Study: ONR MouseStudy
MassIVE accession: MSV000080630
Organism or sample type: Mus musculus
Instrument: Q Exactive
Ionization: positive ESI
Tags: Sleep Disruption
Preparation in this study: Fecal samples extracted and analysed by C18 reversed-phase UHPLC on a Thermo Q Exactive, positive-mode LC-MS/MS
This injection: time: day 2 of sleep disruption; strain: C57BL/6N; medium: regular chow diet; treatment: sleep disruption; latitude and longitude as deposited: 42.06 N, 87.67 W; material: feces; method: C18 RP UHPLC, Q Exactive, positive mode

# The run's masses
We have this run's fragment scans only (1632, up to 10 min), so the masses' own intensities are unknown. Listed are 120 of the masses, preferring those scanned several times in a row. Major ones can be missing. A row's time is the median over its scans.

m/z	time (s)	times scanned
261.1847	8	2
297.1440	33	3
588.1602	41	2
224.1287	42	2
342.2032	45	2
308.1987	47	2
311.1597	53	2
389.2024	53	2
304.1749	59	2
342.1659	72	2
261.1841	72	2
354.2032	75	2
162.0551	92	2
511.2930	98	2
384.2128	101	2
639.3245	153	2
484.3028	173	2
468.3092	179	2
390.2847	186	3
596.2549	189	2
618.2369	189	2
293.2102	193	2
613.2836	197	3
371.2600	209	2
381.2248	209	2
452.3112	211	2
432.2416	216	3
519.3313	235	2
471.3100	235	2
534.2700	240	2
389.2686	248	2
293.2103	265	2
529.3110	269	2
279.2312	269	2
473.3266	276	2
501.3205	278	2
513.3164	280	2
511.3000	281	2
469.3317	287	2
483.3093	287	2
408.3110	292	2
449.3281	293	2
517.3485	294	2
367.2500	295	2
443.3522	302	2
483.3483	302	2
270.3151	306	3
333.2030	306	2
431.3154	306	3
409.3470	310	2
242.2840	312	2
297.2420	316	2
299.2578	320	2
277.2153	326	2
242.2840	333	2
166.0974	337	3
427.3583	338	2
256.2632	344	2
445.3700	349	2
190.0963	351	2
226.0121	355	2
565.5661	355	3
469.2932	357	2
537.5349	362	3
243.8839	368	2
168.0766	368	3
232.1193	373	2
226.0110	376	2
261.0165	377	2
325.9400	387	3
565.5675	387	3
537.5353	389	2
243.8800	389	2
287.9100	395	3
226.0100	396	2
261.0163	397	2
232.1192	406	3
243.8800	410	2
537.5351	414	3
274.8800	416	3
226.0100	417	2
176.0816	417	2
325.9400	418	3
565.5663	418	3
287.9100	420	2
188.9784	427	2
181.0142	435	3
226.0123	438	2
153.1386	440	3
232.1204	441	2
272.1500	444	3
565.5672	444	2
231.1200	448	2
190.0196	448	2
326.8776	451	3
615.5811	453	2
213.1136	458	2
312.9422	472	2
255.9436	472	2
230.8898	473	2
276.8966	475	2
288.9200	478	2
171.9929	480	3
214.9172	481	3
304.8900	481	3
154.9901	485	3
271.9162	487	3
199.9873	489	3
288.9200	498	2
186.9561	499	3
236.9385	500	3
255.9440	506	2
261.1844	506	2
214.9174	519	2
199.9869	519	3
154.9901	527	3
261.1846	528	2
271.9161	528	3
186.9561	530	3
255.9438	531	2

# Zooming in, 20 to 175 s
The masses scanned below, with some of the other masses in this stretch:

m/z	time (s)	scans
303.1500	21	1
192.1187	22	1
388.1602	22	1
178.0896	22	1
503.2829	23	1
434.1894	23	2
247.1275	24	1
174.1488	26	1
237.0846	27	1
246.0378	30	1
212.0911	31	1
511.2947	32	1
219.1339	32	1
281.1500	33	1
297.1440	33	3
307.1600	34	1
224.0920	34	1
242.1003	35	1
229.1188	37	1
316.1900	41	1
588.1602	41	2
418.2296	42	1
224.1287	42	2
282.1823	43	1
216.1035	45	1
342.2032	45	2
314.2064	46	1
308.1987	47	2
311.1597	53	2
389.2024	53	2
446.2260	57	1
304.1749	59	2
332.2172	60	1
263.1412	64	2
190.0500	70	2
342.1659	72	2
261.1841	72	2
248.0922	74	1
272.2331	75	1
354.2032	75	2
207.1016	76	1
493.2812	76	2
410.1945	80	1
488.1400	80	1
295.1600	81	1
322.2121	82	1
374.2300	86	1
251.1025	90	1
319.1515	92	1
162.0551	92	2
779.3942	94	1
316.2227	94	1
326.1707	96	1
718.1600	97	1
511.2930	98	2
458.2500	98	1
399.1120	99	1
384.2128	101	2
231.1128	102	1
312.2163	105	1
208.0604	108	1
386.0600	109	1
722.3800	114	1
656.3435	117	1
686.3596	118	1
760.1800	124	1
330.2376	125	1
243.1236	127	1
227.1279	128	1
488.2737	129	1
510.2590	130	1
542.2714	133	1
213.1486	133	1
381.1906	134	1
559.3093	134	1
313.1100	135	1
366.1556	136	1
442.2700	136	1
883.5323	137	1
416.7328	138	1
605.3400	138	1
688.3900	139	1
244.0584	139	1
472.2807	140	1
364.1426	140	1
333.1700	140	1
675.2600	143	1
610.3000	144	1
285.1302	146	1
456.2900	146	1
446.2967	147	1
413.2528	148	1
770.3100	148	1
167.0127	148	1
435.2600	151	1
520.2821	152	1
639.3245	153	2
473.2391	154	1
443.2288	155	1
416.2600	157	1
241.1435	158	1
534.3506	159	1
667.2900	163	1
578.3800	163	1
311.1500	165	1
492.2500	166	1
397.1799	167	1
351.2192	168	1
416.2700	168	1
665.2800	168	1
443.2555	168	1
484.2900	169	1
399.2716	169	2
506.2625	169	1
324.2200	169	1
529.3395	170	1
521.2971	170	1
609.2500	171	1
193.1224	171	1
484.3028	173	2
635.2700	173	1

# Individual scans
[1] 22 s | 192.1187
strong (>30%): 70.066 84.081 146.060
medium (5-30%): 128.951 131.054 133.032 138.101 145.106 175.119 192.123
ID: Fragments with one fitting formula: 84.081 C5H10N+, 70.066 C4H8N+. Often a marker: 84.081 (lysine or pipecolate immonium), 70.066 (proline immonium); isomers are possible.

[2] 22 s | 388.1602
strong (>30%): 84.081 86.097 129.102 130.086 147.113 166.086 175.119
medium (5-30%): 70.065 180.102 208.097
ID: Likely formula C17H25NO9 ([M+H]+, ion C17H26NO9+). A better scan would help confirm this. (p = 0.73).
Peaks: 70.065 = C4H8N+; 84.081 = C5H10N+; 86.097 = C5H12N+; 130.086 = C6H12NO2+; 166.086 = C9H12NO2+; 180.102 = C10H14NO2+; 208.097 = C11H14NO3+

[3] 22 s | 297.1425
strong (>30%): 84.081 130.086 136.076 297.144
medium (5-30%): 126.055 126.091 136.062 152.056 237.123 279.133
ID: Likely formula C14H20N2O5 ([M+H]+, ion C14H21N2O5+). (p = 0.77).
Peaks: 84.081 = C5H10N+; 126.055 = C6H8NO2+; 126.091 = C7H12NO+; 130.086 = C6H12NO2+; 136.062 = C4H10NO4+; 136.076 = C8H10NO+; 152.056 = C4H10NO5+; 237.123 = C12H17N2O3+ loss of C2H4O2; 279.133 = C14H19N2O4+ loss of H2O; 297.144 = C14H21N2O5+ (precursor)

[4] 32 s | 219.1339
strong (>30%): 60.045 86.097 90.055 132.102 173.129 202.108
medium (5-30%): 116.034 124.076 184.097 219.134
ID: [M+H]+ of C9H18N2O4; a weak lead is Serylleucine, CC(C)CC(NC(=O)C(N)CO)C(=O)O or something close to it. (p = 0.64). Likely class: Carboxylic acids and derivatives.
Peaks: 60.045 = C2H6NO+; 86.097 = C5H12N+; 90.055 = C3H8NO2+; 116.034 = C4H6NO3+; 124.076 = C7H10NO+; 132.102 = C6H14NO2+ loss of C3H5NO2; 173.129 = C8H17N2O2+ loss of CH2O2; 184.097 = C9H14NO3+ loss of H2O + NH3; 202.108 = C9H16NO4+ loss of NH3; 219.134 = C9H19N2O4+ (precursor)
Candidates for C9H18N2O4 [M+H]+, with the chance of each: Serylleucine, CC(C)CC(NC(=O)C(N)CO)C(=O)O, p=0.20; Ser-Ile, CCC(C)C(NC(=O)C(N)CO)C(=O)O, p=0.19; something else, p=0.61

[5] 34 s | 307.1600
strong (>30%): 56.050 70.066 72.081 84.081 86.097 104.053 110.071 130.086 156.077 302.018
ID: Fragments with one fitting formula: 86.097 C5H12N+, 84.081 C5H10N+, 72.081 C4H10N+, 70.066 C4H8N+, 56.050 C3H6N+. Often a marker: 86.097 (leucine or isoleucine immonium), 84.081 (lysine or pipecolate immonium), 70.066 (proline immonium); isomers are possible.

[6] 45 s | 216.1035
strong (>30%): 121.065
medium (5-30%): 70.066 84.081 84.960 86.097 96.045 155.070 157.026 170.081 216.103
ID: Ion formula C13H14NO2+; adduct and structure open. A better scan would help confirm this. (p = 0.95).
Peaks: 70.066 = C4H8N+; 84.081 = C5H10N+; 96.045 = C5H6NO+; 121.065 = C8H9O+ loss of C5H5NO; 216.103 = C13H14NO2+ (precursor)

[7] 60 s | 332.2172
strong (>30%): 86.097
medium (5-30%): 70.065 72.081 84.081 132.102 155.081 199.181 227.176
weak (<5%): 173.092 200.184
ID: Likely formula C15H29N3O5 ([M+H]+, ion C15H30N3O5+). (p = 0.99).
Peaks: 70.065 = C4H8N+; 72.081 = C4H10N+; 84.081 = C5H10N+; 86.097 = C5H12N+; 132.102 = C6H14NO2+; 155.081 = C7H11N2O2+; 173.092 = C7H13N2O3+; 199.181 = C11H23N2O+; 227.176 = C12H23N2O2+
Candidates for C15H29N3O5 [M+H]+, with the chance of each: Leu-Leu-Ser, CC(C)CC(N)C(=O)NC(CC(C)C)C(=O)NC(CO)C(=O)O, p=0.15; Ile-Leu-Ser, CCC(C)C(N)C(=O)NC(CC(C)C)C(=O)NC(CO)C(=O)O, p=0.07; Leu-Ile-Ser, CCC(C)C(NC(=O)C(N)CC(C)C)C(=O)NC(CO)C(=O)O, p=0.06; something else, p=0.72

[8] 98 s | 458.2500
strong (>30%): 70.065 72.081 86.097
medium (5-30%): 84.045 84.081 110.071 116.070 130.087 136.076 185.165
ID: Fragments with one fitting formula: 116.070 C5H10NO2+, 86.097 C5H12N+, 84.081 C5H10N+, 84.045 C4H6NO+, 72.081 C4H10N+, 70.065 C4H8N+. Often a marker: 86.097 (leucine or isoleucine immonium), 84.081 (lysine or pipecolate immonium), 70.065 (proline immonium); isomers are possible. Formula candidates: C21H36N3O8+, score 0.12.

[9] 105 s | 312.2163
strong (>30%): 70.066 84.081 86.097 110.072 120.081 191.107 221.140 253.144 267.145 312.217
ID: Mass differences fit C3H9N to 253.144. Formula candidates: C17H30NO4+, score 0.72. If C17H30NO4+: peaks explained: 253.144 C14H21O4+, 120.081 C8H10N+, 86.097 C5H12N+, 84.081 C5H10N+, 70.066 C4H8N+.

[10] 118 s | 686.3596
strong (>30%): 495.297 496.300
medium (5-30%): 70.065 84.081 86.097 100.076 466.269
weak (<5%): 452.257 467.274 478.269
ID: Fragments with one fitting formula: 86.097 C5H12N+, 84.081 C5H10N+, 70.065 C4H8N+.

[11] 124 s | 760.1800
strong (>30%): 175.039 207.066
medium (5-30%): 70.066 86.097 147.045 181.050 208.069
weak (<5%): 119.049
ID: Fragments with one fitting formula: 86.097 C5H12N+, 70.066 C4H8N+.

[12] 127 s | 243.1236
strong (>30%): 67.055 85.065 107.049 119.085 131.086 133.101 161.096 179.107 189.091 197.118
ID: Mass differences fit CH2O2 to 197.118, CH2O2 + H2O to 179.107. Fragments with one fitting formula: 133.101 C10H13+, 119.085 C9H11+, 67.055 C5H7+. Formula candidates: C13H15N4O+, score 0.34.

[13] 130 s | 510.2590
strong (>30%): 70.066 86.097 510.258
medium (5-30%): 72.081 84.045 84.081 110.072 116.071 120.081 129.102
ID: Likely formula C26H37N3O6 ([M+Na]+, ion C26H37N3NaO6+). (p = 0.90). Likely class: Phenols. This ion alone may not settle the call.
Peaks: 70.066 = C4H8N+; 72.081 = C4H10N+; 84.045 = C4H6NO+; 84.081 = C5H10N+; 86.097 = C5H12N+; 110.072 = C5H8N3+; 116.071 = C5H10NO2+; 120.081 = C8H10N+; 129.102 = C6H13N2O+; 510.258 = C26H37N3NaO6+ (precursor)

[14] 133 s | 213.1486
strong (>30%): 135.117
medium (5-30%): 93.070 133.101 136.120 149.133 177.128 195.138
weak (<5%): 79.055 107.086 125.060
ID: Ion formula C12H21O3+; adduct and structure open. (p = 1.00).
Peaks: 79.055 = C6H7+; 93.070 = C7H9+; 107.086 = C8H11+; 125.060 = C7H9O2+ loss of C5H12O; 133.101 = C10H13+; 135.117 = C10H15+ loss of C2H6O3; 149.133 = C11H17+ loss of CH2O2 + H2O; 177.128 = C12H17O+ loss of 2 H2O; 195.138 = C12H19O2+ loss of H2O

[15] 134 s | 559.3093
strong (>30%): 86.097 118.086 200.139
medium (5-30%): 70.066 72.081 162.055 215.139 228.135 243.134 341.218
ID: Likely formula C24H42N6O9 ([M+H]+, ion C24H43N6O9+). (p = 0.99).
Peaks: 70.066 = C4H8N+; 72.081 = C4H10N+; 86.097 = C5H12N+; 118.086 = C5H12NO2+; 162.055 = C9H8NO2+; 200.139 = C9H18N3O2+; 215.139 = C10H19N2O3+; 228.135 = C10H18N3O3+

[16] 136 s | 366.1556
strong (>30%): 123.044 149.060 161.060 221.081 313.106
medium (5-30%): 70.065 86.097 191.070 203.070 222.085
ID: Ion formula C18H24NO7+; adduct and structure open. (p = 1.00).
Peaks: 123.044 = C7H7O2+; 149.060 = C9H9O2+; 161.060 = C10H9O2+; 191.070 = C11H11O3+; 203.070 = C12H11O3+; 221.081 = C12H13O4+; 313.106 = C18H17O5+ loss of 2 H2O + NH3

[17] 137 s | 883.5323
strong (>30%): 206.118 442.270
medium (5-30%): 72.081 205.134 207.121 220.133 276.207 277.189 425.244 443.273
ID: Ion formula C50H71N6O8+; adduct and structure open. (p = 0.91).
Peaks: 72.081 = C4H10N+; 205.134 = C12H17N2O+; 206.118 = C12H16NO2+; 220.133 = C13H18NO2+; 276.207 = C16H26N3O+; 442.270 = C25H36N3O4+

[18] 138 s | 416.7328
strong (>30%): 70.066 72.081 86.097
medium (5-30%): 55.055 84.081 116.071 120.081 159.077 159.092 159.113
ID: Fragments with one fitting formula: 120.081 C8H10N+, 116.071 C5H10NO2+, 86.097 C5H12N+, 84.081 C5H10N+, 72.081 C4H10N+, 70.066 C4H8N+, 55.055 C4H7+. Often a marker: 86.097 (leucine or isoleucine immonium), 70.066 (proline immonium); isomers are possible.

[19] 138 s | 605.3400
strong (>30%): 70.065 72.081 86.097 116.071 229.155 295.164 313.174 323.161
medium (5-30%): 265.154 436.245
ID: Likely formula C27H48N4O11 ([M+H]+, ion C27H49N4O11+). (p = 0.92). Likely class: Carboxylic acids and derivatives.
Peaks: 70.065 = C4H8N+; 72.081 = C4H10N+; 86.097 = C5H12N+; 116.071 = C5H10NO2+; 229.155 = C11H21N2O3+; 265.154 = C14H21N2O3+; 295.164 = C15H23N2O4+; 323.161 = C16H23N2O5+

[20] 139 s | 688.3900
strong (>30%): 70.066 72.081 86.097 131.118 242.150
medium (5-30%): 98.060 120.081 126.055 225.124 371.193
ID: Best ion formula, uncertain: C30H54N7O11+. (p = 0.76).
Peaks: 70.066 = C4H8N+; 72.081 = C4H10N+; 86.097 = C5H12N+; 98.060 = C5H8NO+; 120.081 = C8H10N+; 126.055 = C6H8NO2+; 131.118 = C6H15N2O+; 225.124 = C11H17N2O3+; 242.150 = C11H20N3O3+

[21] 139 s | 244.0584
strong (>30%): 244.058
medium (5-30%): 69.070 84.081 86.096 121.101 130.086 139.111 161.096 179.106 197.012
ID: Ion formula C11H11NNaO4+; adduct and structure open. This ion alone may not settle the call.

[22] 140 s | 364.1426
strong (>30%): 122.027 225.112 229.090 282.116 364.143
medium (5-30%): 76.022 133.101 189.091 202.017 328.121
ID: Likely formula C15H25NO7S ([M+H]+, ion C15H26NO7S+). (p = 0.96). Likely class: Carboxylic acids and derivatives.
Peaks: 76.022 = C2H6NS+; 122.027 = C3H8NO2S+; 133.101 = C10H13+; 189.091 = C12H13O2+; 202.017 = C7H8NO4S+; 225.112 = C12H17O4+; 229.090 = C11H17O3S+; 282.116 = C14H20NO3S+; 328.121 = C15H22NO5S+ loss of 2 H2O; 364.143 = C15H26NO7S+ (precursor)

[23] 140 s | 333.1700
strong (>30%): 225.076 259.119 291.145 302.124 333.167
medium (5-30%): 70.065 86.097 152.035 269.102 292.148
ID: Fragments with one fitting formula: 86.097 C5H12N+, 70.065 C4H8N+. Often a marker: 86.097 (leucine or isoleucine immonium), 70.065 (proline immonium); isomers are possible.

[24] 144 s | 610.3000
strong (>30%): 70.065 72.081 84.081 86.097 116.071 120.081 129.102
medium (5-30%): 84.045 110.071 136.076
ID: Fragments with one fitting formula: 120.081 C8H10N+, 116.071 C5H10NO2+, 86.097 C5H12N+, 84.081 C5H10N+, 84.045 C4H6NO+, 72.081 C4H10N+, 70.065 C4H8N+. Often a marker: 120.081 (phenylalanine immonium), 86.097 (leucine or isoleucine immonium), 84.081 (lysine or pipecolate immonium); isomers are possible.

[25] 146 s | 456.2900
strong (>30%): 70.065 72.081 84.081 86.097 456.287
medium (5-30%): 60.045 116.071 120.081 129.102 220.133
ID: Fragments with one fitting formula: 120.081 C8H10N+, 116.071 C5H10NO2+, 86.097 C5H12N+, 84.081 C5H10N+, 72.081 C4H10N+, 70.065 C4H8N+, 60.045 C2H6NO+. Often a marker: 120.081 (phenylalanine immonium), 86.097 (leucine or isoleucine immonium), 84.081 (lysine or pipecolate immonium); isomers are possible. Formula candidates: C23H42N3O4S+, score 0.34.

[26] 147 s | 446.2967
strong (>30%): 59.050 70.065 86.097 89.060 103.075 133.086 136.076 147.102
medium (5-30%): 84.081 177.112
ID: Ion formula C19H44NO10+; adduct and structure open. (p = 1.00). Likely class: Organooxygen compounds.
Peaks: 59.050 = C3H7O+; 89.060 = C4H9O2+; 103.075 = C5H11O2+; 133.086 = C6H13O3+; 147.102 = C7H15O3+; 177.112 = C8H17O4+

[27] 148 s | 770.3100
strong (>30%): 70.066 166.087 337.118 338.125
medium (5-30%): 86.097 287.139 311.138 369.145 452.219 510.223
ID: Fragments with one fitting formula: 86.097 C5H12N+, 70.066 C4H8N+. Often a marker: 86.097 (leucine or isoleucine immonium), 70.066 (proline immonium); isomers are possible.

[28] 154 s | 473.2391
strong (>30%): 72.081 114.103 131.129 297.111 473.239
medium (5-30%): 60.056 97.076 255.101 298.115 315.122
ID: Likely formula C24H32N4O6 ([M+H]+, ion C24H33N4O6+). (p = 0.94).
Peaks: 72.081 = C4H10N+; 97.076 = C5H9N2+; 114.103 = C5H12N3+; 131.129 = C5H15N4+; 255.101 = C16H15O3+; 297.111 = C18H17O4+; 315.122 = C18H19O5+; 473.239 = C24H33N4O6+ (precursor)

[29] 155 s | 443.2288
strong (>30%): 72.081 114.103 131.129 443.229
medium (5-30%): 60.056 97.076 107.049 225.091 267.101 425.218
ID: Likely formula C23H30N4O5 ([M+H]+, ion C23H31N4O5+). (p = 0.99).
Peaks: 72.081 = C4H10N+; 97.076 = C5H9N2+; 107.049 = C7H7O+; 114.103 = C5H12N3+; 131.129 = C5H15N4+; 225.091 = C15H13O2+; 267.101 = C17H15O3+; 425.218 = C23H29N4O4+ loss of H2O; 443.229 = C23H31N4O5+ (precursor)

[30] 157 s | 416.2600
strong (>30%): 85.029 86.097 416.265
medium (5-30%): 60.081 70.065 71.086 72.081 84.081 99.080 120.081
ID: Likely formula C21H37NO7 ([M+H]+, ion C21H38NO7+). (p = 0.94). Likely class: Fatty Acyls.
Peaks: 60.081 = C3H10N+; 70.065 = C4H8N+; 71.086 = C5H11+; 72.081 = C4H10N+; 84.081 = C5H10N+; 85.029 = C4H5O2+; 86.097 = C5H12N+; 99.080 = C6H11O+; 120.081 = C8H10N+; 416.265 = C21H38NO7+ (precursor)

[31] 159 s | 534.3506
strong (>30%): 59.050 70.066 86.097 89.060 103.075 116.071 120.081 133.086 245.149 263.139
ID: Fragments with one fitting formula: 120.081 C8H10N+, 116.071 C5H10NO2+, 89.060 C4H9O2+, 86.097 C5H12N+, 70.066 C4H8N+, 59.050 C3H7O+. Often a marker: 120.081 (phenylalanine immonium), 89.060 (polyethylene glycol unit), 86.097 (leucine or isoleucine immonium); isomers are possible. Formula candidates: C29H48N3O6+, score 0.22.

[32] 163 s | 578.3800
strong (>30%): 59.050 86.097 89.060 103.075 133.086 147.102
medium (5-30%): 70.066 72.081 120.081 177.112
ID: Ion formula C25H56NO13+; adduct and structure open. (p = 0.99). Likely class: Organooxygen compounds.
Peaks: 59.050 = C3H7O+; 89.060 = C4H9O2+; 103.075 = C5H11O2+; 133.086 = C6H13O3+; 147.102 = C7H15O3+; 177.112 = C8H17O4+

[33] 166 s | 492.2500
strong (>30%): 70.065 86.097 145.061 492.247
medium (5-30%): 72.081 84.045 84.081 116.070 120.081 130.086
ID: Fragments with one fitting formula: 120.081 C8H10N+, 116.070 C5H10NO2+, 86.097 C5H12N+, 84.081 C5H10N+, 84.045 C4H6NO+, 72.081 C4H10N+, 70.065 C4H8N+. Often a marker: 120.081 (phenylalanine immonium), 86.097 (leucine or isoleucine immonium), 84.081 (lysine or pipecolate immonium); isomers are possible.

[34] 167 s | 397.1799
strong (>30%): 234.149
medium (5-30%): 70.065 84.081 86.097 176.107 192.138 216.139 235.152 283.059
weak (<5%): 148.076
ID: Best ion formula, uncertain: C19H29N2O5S+. (p = 0.81). Likely class: Carboxylic acids and derivatives.
Peaks: 70.065 = C4H8N+; 84.081 = C5H10N+; 86.097 = C5H12N+; 148.076 = C9H10NO+; 176.107 = C11H14NO+; 192.138 = C12H18NO+; 216.139 = C14H18NO+; 234.149 = C14H20NO2+

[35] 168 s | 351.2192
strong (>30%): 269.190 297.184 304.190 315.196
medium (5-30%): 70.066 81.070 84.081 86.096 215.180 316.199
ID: Fragments with one fitting formula: 86.096 C5H12N+, 84.081 C5H10N+, 81.070 C6H9+, 70.066 C4H8N+. Often a marker: 86.096 (leucine or isoleucine immonium), 84.081 (lysine or pipecolate immonium), 70.066 (proline immonium); isomers are possible.

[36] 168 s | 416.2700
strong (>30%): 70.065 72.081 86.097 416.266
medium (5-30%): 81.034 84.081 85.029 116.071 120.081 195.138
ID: Fragments with one fitting formula: 120.081 C8H10N+, 116.071 C5H10NO2+, 86.097 C5H12N+, 85.029 C4H5O2+, 84.081 C5H10N+, 72.081 C4H10N+, 70.065 C4H8N+. Often a marker: 120.081 (phenylalanine immonium), 86.097 (leucine or isoleucine immonium), 84.081 (lysine or pipecolate immonium); isomers are possible.

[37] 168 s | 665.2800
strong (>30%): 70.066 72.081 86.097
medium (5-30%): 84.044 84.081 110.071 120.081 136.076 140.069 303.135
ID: Best ion formula, uncertain: C34H41N4O10+. A better scan would help confirm this. (p = 0.61).
Peaks: 70.066 = C4H8N+; 72.081 = C4H10N+; 84.044 = C4H6NO+; 84.081 = C5H10N+; 86.097 = C5H12N+; 110.071 = C5H8N3+; 120.081 = C8H10N+; 136.076 = C8H10NO+; 303.135 = C16H19N2O4+

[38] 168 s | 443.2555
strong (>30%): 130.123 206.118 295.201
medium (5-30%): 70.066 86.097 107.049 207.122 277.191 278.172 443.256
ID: Likely formula C25H34N2O5 ([M+H]+, ion C25H35N2O5+). (p = 0.81).
Peaks: 70.066 = C4H8N+; 86.097 = C5H12N+; 107.049 = C7H7O+; 130.123 = C7H16NO+; 206.118 = C12H16NO2+; 277.191 = C16H25N2O2+; 295.201 = C16H27N2O3+; 443.256 = C25H35N2O5+ (precursor)
Candidates for C25H34N2O5 [M+H]+, with the chance of each: O=C(CCc1ccc(O)cc1)NCCCN(CCCCO)C(=O)CCc1ccc(O)cc1 (in silico), p=0.18; something else, p=0.82

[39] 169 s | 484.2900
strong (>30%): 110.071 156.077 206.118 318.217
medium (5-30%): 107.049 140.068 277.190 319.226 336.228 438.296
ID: No annotation.

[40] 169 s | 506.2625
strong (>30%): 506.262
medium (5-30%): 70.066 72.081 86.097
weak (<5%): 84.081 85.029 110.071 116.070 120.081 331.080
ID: Likely formula C24H41N3O6 ([M+K]+, ion C24H41KN3O6+). This ion alone may not settle the call. (p = 0.80).
Peaks: 70.066 = C4H8N+; 72.081 = C4H10N+; 84.081 = C5H10N+; 85.029 = C4H5O2+; 86.097 = C5H12N+; 110.071 = C5H8N3+; 116.070 = C5H10NO2+; 120.081 = C8H10N+; 506.262 = C24H41KN3O6+ (precursor)

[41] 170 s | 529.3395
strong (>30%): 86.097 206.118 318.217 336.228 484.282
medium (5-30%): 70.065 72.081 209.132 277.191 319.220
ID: Mass differences fit C2H7N to 484.282. Fragments with one fitting formula: 86.097 C5H12N+, 72.081 C4H10N+, 70.065 C4H8N+. Often a marker: 86.097 (leucine or isoleucine immonium), 70.065 (proline immonium); isomers are possible.

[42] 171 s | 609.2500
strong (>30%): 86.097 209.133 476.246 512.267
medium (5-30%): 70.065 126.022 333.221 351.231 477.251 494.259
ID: Best ion formula, uncertain: C26H45N2O10S2+. (p = 0.76).
Peaks: 70.065 = C4H8N+; 86.097 = C5H12N+; 126.022 = C2H8NO3S+; 494.259 = C23H44NO6S2+; 512.267 = C26H42NO7S+ loss of H3NO3S
Candidates for C26H41NO10S2 [M+NH4]+, with the chance of each: CC(CCC(=O)NCCS(=O)(=O)O)C1CCC2C3C(=O)CC4CC(=O)CCC4(C)C3CC(OS(=O)(=O)O)C12C (in silico), p=0.11; CC(CCC(=O)NCCS(=O)(=O)O)C1CCC2C3C(OS(=O)(=O)O)CC4=CC(=O)CCC4(C)C3CC(O)C12C (in silico), p=0.04; something else, p=0.85

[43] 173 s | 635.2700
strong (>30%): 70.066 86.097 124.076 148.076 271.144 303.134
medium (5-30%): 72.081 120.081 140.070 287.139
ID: Likely formula C33H38N4O9 ([M+H]+, ion C33H39N4O9+). (p = 0.94).
Peaks: 70.066 = C4H8N+; 72.081 = C4H10N+; 86.097 = C5H12N+; 120.081 = C8H10N+; 124.076 = C7H10NO+; 140.070 = C7H10NO2+; 148.076 = C9H10NO+; 271.144 = C16H19N2O2+; 287.139 = C16H19N2O3+; 303.134 = C16H19N2O4+

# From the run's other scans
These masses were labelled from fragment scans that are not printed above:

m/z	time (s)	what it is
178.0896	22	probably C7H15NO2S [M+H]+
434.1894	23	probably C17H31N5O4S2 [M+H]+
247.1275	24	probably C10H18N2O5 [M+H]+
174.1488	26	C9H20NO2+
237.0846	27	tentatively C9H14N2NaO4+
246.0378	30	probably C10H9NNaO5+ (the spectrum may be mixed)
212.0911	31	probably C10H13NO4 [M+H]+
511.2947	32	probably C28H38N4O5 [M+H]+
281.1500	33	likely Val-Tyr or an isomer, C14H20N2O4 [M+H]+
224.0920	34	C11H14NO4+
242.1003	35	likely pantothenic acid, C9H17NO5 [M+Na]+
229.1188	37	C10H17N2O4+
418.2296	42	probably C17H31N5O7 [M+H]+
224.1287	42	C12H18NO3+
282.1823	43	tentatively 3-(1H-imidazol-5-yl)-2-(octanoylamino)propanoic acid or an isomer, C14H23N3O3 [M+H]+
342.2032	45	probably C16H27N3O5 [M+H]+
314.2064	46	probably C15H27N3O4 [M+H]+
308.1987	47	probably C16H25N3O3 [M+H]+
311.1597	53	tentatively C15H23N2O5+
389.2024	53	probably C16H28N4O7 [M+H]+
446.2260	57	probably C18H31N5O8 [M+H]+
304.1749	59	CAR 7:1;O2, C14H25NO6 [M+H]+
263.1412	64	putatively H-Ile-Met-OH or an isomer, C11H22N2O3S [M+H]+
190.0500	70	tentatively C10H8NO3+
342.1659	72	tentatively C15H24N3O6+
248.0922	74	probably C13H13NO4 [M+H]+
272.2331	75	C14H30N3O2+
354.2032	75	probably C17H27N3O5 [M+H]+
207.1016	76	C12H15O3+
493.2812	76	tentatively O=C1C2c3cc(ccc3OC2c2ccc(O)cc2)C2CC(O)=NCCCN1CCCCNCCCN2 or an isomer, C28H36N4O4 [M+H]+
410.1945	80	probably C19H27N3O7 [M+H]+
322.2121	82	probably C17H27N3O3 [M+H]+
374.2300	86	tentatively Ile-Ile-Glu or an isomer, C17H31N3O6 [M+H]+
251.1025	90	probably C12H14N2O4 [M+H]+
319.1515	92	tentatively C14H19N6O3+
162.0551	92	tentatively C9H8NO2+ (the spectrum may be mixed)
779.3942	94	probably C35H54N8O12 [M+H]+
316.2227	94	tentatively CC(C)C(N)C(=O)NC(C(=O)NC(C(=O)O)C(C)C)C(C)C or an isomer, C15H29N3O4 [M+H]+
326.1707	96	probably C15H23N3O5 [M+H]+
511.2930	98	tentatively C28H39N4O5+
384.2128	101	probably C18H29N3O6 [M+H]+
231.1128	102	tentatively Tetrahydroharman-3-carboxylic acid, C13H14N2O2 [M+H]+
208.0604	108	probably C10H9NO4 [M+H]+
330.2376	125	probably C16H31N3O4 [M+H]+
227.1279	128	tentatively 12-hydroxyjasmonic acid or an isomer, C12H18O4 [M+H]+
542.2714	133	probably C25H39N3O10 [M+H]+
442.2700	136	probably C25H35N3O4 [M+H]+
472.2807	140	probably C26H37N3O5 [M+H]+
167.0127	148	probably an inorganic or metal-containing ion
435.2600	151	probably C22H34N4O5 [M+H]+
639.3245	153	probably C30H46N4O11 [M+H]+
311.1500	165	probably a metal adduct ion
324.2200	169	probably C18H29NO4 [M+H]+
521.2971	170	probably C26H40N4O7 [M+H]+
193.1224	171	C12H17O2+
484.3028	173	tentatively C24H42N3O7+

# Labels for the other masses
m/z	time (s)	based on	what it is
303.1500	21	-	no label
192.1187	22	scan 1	no label
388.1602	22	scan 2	probably C17H25NO9 [M+H]+
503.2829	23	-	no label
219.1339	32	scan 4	tentatively Serylleucine or an isomer, C9H18N2O4 [M+H]+
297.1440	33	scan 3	probably C14H20N2O5 [M+H]+
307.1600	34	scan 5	no label
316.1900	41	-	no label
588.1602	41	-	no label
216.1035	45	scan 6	probably C13H14NO2+
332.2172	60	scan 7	probably C15H29N3O5 [M+H]+
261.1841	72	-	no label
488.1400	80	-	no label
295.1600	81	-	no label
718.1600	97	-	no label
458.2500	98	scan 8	no label
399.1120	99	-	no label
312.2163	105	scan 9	no label
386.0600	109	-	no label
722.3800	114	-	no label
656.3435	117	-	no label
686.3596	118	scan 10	no label
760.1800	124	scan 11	no label
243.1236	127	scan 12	no label
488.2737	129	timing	probably [M+H]+ of the molecule that gives 510.2590 (C26H37N3O6)
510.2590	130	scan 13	probably C26H37N3O6 [M+Na]+
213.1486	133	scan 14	C12H21O3+
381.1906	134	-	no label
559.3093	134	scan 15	probably C24H42N6O9 [M+H]+
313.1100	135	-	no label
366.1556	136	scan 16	C18H24NO7+
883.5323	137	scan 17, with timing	probably [2M+H]+ of the molecule that gives 442.2700 (C25H35N3O4)
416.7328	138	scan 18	no label
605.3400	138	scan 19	probably C27H48N4O11 [M+H]+
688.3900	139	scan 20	tentatively C30H54N7O11+
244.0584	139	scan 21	probably C11H11NNaO4+
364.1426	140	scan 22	probably C15H25NO7S [M+H]+
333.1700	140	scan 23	no label
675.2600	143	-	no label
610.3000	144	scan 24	no label
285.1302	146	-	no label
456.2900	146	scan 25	no label
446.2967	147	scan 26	C19H44NO10+
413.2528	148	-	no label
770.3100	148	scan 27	no label
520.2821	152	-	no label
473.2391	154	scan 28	probably C24H32N4O6 [M+H]+
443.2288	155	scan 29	probably C23H30N4O5 [M+H]+
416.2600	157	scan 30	probably C21H37NO7 [M+H]+
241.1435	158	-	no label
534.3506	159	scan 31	no label
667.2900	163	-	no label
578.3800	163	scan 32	C25H56NO13+
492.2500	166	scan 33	no label
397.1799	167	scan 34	tentatively C19H29N2O5S+
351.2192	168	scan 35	no label
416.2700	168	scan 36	no label
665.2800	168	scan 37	tentatively C34H41N4O10+
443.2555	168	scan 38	probably C25H34N2O5 [M+H]+
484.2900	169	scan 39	no label
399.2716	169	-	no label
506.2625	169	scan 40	probably C24H41N3O6 [M+K]+
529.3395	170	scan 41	no label
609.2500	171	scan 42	tentatively C26H45N2O10S2+
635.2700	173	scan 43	probably C33H38N4O9 [M+H]+

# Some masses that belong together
- At 130 s, 2 masses probably come from one molecule, C26H37N3O6: 510.2590 [M+Na]+ and 488.2737 [M+H]+.
- At 136 s, 2 masses probably come from one molecule, C25H35N3O4: 442.2700 [M+H]+ and 883.5323 [2M+H]+.